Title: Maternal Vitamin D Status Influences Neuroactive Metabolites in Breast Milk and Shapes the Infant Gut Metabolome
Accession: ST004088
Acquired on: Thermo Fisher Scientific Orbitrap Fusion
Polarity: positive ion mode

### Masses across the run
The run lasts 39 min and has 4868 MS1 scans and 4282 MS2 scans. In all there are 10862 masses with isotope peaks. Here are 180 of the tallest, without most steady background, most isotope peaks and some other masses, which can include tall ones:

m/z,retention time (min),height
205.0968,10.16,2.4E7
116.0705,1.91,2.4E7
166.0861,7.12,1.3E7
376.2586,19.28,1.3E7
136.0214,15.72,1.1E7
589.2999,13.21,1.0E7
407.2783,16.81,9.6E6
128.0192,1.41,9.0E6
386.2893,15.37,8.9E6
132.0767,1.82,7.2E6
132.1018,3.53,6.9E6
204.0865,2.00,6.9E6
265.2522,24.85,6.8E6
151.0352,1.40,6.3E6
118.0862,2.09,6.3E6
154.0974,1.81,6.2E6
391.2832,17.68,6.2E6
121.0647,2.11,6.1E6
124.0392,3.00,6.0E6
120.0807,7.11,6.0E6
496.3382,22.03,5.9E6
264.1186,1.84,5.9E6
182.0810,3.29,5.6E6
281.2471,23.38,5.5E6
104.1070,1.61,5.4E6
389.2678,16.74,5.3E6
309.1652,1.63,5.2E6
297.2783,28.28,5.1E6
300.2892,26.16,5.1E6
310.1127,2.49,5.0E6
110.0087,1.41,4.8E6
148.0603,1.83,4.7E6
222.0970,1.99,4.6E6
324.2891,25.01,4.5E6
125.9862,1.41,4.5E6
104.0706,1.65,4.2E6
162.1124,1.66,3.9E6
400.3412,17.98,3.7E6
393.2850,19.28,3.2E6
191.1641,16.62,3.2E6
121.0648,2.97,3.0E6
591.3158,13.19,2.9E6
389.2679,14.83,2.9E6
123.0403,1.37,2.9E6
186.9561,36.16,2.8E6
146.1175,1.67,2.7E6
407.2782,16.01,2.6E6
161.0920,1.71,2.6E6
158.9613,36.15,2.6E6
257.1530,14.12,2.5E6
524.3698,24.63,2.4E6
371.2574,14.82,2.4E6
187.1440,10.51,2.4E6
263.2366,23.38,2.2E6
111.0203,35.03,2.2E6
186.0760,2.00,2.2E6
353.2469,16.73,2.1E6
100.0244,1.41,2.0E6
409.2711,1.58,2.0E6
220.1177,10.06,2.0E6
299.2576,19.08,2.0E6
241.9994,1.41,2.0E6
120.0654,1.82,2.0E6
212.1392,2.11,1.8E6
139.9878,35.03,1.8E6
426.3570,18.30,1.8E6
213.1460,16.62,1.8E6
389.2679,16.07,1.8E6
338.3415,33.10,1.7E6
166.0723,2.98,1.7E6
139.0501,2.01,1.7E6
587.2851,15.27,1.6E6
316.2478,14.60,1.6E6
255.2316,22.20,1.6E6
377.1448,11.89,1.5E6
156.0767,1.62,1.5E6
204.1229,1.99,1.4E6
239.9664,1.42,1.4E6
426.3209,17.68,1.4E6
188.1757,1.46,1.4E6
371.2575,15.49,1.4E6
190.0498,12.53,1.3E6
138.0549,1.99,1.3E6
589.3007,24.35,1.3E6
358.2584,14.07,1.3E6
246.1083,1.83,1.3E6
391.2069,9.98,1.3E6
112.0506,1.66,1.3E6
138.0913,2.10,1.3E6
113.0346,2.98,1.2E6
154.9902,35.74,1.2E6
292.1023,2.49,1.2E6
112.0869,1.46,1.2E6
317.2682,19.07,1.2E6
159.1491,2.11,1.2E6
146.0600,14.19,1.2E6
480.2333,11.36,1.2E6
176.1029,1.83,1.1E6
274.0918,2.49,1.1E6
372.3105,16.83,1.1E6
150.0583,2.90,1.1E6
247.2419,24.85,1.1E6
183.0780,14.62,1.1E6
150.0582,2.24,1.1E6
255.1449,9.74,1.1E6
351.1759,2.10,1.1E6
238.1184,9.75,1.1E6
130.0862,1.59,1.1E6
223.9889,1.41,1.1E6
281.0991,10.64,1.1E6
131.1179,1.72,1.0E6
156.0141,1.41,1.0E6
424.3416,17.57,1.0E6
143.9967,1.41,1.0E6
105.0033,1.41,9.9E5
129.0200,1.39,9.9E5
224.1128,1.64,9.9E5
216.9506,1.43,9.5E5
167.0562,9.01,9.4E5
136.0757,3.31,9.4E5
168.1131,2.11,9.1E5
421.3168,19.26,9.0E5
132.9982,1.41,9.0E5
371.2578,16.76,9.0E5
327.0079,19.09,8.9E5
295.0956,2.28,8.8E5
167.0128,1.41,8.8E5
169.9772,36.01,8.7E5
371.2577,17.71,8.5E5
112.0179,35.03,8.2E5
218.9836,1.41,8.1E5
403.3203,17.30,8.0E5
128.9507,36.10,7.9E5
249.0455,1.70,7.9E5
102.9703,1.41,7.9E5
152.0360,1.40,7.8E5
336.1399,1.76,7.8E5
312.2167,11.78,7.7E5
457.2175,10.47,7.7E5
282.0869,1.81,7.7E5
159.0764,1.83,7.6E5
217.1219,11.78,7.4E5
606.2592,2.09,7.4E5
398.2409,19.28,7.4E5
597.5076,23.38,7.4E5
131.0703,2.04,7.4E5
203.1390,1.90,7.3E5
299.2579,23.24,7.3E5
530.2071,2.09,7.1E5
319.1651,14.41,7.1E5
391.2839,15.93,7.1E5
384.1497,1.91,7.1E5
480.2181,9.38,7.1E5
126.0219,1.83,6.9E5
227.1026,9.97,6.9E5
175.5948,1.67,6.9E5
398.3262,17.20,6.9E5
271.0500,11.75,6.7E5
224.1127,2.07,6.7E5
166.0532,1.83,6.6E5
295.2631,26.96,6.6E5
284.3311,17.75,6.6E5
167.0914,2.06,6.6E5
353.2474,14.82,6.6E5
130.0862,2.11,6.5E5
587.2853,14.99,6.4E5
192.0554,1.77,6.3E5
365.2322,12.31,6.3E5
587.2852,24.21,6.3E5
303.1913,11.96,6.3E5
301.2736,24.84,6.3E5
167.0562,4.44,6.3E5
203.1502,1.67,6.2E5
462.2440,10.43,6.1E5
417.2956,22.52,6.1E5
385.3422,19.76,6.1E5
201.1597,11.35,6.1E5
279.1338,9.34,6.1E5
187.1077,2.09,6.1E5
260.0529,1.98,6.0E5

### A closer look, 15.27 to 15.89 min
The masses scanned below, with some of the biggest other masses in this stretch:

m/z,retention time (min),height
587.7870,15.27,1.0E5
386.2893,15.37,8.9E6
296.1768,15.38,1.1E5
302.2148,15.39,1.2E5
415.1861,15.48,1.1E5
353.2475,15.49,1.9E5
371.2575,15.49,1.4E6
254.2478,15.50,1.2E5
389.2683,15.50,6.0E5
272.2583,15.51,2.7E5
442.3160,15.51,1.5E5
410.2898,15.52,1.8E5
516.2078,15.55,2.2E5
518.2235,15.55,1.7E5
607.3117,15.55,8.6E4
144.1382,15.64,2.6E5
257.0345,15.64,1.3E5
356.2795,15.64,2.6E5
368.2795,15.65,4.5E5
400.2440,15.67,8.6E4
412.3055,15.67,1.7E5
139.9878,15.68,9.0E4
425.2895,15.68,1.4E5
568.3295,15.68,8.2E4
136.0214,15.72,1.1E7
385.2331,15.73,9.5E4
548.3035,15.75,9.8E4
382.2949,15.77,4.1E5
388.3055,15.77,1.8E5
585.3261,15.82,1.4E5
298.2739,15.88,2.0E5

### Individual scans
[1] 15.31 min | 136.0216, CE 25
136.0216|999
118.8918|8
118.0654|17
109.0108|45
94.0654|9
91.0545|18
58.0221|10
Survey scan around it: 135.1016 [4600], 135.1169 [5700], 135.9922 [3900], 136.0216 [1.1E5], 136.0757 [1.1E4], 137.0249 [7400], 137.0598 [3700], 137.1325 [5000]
Neutral losses: HCN to 109.0108. Ion formula probably C7H6NS+.

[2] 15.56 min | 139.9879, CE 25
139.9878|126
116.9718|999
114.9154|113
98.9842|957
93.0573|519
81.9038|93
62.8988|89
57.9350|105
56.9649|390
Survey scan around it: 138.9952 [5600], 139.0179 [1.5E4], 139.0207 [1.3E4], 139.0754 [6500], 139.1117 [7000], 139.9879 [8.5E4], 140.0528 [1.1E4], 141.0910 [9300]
Reads as inorganic or metal-containing ion. (p = 0.80)

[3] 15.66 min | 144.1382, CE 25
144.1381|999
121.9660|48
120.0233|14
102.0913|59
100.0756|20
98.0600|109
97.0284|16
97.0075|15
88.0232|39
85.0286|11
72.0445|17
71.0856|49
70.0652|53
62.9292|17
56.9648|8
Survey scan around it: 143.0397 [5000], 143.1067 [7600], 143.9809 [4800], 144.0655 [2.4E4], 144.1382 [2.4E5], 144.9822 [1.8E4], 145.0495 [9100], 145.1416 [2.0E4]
Neutral losses: C3H6 to 102.0913. Ion C8H18NO+, likely [M+H]+ of C8H17NO; structure open.

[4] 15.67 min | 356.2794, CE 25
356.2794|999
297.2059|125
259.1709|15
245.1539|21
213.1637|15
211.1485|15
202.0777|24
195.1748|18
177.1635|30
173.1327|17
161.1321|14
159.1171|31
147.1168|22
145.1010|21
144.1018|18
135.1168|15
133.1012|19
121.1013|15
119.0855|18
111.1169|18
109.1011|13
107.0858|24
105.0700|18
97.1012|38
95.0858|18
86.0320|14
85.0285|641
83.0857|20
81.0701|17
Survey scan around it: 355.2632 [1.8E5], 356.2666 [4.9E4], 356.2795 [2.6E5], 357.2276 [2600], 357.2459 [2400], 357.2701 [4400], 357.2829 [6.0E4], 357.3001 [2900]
[M+H]+ of CAR 13:1, C20H37NO4 (rule-based lipid annotation).

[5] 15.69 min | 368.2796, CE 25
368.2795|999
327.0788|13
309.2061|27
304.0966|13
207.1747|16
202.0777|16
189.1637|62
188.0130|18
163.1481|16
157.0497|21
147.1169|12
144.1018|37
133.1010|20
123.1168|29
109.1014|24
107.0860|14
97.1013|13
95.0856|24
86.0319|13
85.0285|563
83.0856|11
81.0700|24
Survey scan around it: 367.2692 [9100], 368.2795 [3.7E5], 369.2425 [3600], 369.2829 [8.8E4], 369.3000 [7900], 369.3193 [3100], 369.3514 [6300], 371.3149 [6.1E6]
Level 3: CAR 14:2 | C21H37NO4 | [M+H]+. The chain is known only by its carbons and double bonds.

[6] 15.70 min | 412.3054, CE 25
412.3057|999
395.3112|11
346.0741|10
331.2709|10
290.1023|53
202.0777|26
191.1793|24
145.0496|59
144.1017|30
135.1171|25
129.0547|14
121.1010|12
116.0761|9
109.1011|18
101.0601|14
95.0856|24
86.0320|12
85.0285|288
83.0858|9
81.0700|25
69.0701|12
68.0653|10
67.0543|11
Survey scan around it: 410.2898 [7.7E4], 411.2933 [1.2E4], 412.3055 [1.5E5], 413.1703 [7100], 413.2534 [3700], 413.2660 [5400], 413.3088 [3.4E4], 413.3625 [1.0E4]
Peaks explained: 145.0496 C6H9O4+, 144.1017 C7H14NO2+, 85.0285 C4H5O2+. acylcarnitine; CAR 16:2;O; C23H41NO5; [M+H]+.

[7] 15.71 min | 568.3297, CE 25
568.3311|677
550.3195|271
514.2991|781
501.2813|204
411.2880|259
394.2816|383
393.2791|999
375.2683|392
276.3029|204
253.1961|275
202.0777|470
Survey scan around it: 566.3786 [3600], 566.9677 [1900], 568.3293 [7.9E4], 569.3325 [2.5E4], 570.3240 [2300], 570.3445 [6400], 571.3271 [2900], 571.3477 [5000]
Neutral losses: H2O to 550.3195, 3 H2O to 514.2991.

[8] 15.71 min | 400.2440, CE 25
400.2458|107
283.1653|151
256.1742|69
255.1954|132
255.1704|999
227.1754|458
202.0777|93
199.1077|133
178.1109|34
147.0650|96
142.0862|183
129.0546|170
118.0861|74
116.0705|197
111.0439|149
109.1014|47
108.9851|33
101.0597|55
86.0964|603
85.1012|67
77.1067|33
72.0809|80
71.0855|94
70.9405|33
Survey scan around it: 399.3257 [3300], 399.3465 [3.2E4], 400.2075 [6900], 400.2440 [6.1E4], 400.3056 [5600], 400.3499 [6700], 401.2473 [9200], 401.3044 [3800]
Elutes with scan 4, and the two masses fit one molecule, C20H37NO4, as [M+H]+ there and [M+2Na-H]+ here. Going by this scan only: Ion formula probably C19H34N3O6+. (p = 0.66)

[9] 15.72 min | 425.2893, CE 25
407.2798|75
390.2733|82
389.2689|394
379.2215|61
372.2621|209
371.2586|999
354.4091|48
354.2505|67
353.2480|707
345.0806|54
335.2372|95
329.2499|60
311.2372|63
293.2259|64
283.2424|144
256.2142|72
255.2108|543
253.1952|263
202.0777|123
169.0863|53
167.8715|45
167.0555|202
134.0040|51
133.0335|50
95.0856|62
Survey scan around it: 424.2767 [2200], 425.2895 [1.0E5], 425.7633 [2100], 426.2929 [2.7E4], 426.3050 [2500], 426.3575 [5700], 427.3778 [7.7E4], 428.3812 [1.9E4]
Neutral losses: 2 H2O to 389.2689, 3 H2O to 371.2586. Fragments: 371.2586 C24H35O3+, 353.2480 C24H33O2+. Ion C24H41O6+, likely [M+H]+ of C24H40O6; structure open. (p = 0.87) Likely class: Steroids and steroid derivatives.

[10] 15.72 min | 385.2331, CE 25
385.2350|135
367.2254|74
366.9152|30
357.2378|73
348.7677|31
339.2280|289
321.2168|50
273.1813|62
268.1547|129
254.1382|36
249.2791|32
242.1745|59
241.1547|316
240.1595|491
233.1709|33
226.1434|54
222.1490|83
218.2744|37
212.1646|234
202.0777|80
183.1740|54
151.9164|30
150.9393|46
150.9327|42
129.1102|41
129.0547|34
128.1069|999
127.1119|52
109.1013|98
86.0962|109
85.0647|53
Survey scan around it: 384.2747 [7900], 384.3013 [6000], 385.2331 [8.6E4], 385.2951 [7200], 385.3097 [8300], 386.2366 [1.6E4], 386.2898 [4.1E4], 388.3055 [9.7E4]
Ion C19H33N2O6+, likely [M+H]+ of C19H32N2O6; structure open. (p = 0.82)

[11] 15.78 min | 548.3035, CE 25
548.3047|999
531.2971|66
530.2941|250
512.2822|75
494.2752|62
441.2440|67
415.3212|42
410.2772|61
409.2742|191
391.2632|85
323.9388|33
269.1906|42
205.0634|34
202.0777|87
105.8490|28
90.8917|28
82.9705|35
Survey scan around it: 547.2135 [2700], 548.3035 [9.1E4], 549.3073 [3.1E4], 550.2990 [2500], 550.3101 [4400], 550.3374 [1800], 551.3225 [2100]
Neutral losses: H2O to 530.2941, 2 H2O to 512.2822.

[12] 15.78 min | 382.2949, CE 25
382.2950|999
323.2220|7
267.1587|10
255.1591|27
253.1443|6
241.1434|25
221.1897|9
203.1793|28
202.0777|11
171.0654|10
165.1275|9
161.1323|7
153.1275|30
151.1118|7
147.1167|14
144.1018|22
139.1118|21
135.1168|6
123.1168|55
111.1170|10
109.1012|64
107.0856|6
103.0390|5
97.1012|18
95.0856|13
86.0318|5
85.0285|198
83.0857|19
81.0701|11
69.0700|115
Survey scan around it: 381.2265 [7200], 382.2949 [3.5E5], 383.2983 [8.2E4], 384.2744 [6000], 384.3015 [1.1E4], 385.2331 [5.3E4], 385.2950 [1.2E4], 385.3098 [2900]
Fragment formulas: 109.1012 C8H13+, 85.0285 C4H5O2+, 69.0700 C5H9+. acylcarnitine; CAR 15:2; C22H39NO4; [M+H]+.

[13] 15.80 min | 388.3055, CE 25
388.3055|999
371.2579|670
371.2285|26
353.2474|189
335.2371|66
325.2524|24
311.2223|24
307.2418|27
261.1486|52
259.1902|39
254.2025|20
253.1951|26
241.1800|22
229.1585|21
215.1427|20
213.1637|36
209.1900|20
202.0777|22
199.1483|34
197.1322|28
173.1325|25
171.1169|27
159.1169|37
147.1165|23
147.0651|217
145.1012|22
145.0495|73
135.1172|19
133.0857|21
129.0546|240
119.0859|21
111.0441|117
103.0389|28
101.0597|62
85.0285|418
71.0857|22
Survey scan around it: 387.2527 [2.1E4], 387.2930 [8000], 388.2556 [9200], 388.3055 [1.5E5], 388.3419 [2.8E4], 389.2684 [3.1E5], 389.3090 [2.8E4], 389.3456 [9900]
Composition C21H42NO5+; not identified further. This scan alone may not settle the call. (p = 0.92)

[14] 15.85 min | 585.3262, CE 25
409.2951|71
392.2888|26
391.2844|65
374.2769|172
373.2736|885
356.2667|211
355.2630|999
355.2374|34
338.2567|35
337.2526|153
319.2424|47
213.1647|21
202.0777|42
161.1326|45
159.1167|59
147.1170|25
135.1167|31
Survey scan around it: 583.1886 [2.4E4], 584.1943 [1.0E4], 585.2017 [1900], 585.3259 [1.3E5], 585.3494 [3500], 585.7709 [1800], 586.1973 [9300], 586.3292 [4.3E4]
C30H48O11, [M+H]+: Cholic acid glucuronide or an isomer (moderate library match). CC(CCC(=O)O)C1CCC2C3C(O)CC4CC(OC5OC(C(=O)O)C(O)C(O)C5O)CCC4(C)C3CC(O)C12C. Belongs to Steroids and steroid derivatives.

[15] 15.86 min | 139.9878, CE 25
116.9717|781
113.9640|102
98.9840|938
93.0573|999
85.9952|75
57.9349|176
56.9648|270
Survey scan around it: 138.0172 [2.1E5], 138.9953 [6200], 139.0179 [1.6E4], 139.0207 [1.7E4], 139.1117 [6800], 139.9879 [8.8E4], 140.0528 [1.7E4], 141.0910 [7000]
Reads as inorganic or metal-containing ion. (p = 0.80)

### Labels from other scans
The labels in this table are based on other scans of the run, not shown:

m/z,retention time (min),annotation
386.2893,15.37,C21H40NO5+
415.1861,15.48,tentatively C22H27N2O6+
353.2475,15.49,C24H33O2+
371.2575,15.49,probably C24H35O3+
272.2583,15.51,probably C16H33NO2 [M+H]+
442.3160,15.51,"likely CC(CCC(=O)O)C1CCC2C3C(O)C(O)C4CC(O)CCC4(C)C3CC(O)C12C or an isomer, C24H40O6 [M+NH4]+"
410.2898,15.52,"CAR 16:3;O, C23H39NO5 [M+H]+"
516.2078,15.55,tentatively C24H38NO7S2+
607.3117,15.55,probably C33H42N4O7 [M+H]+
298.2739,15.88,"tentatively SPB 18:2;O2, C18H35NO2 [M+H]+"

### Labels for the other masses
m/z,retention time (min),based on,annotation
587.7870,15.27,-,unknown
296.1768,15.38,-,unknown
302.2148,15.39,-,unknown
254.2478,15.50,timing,probably [M+H-H2O]+ of the molecule that gives 272.2583 (C16H33NO2)
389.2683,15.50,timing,probably [M+H-2H2O]+ of the molecule that gives 442.3160 (C24H40O6)
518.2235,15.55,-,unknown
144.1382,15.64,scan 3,probably C8H17NO [M+H]+
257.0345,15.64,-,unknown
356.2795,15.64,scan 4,"CAR 13:1, C20H37NO4 [M+H]+"
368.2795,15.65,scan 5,"CAR 14:2, C21H37NO4 [M+H]+"
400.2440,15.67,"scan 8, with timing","tentatively C19H34N3O6+, though it may just be [M+2Na-H]+ of the molecule that gives 356.2795 (CAR 13:1)"
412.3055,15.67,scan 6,"CAR 16:2;O, C23H41NO5 [M+H]+"
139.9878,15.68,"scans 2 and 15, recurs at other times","probably an inorganic or metal-containing ion (perhaps background, or a peak's tail)"
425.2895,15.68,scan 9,probably C24H40O6 [M+H]+
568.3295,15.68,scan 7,unknown
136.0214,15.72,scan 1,tentatively C7H6NS+
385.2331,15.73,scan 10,probably C19H32N2O6 [M+H]+
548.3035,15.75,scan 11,unknown
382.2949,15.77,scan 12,"CAR 15:2, C22H39NO4 [M+H]+"
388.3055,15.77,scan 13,probably C21H42NO5+
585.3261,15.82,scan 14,"tentatively Cholic acid glucuronide or an isomer, C30H48O11 [M+H]+"

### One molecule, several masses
- At 15.51 min, 2 masses probably come from one molecule, likely CC(CCC(=O)O)C1CCC2C3C(O)C(O)C4CC(O)CCC4(C)C3CC(O)C12C or an isomer (C24H40O6): 442.3160 [M+NH4]+ and 389.2683 [M+H-2H2O]+.
- At 15.51 min, 2 masses probably come from one molecule, C16H33NO2: 272.2583 [M+H]+ and 254.2478 [M+H-H2O]+.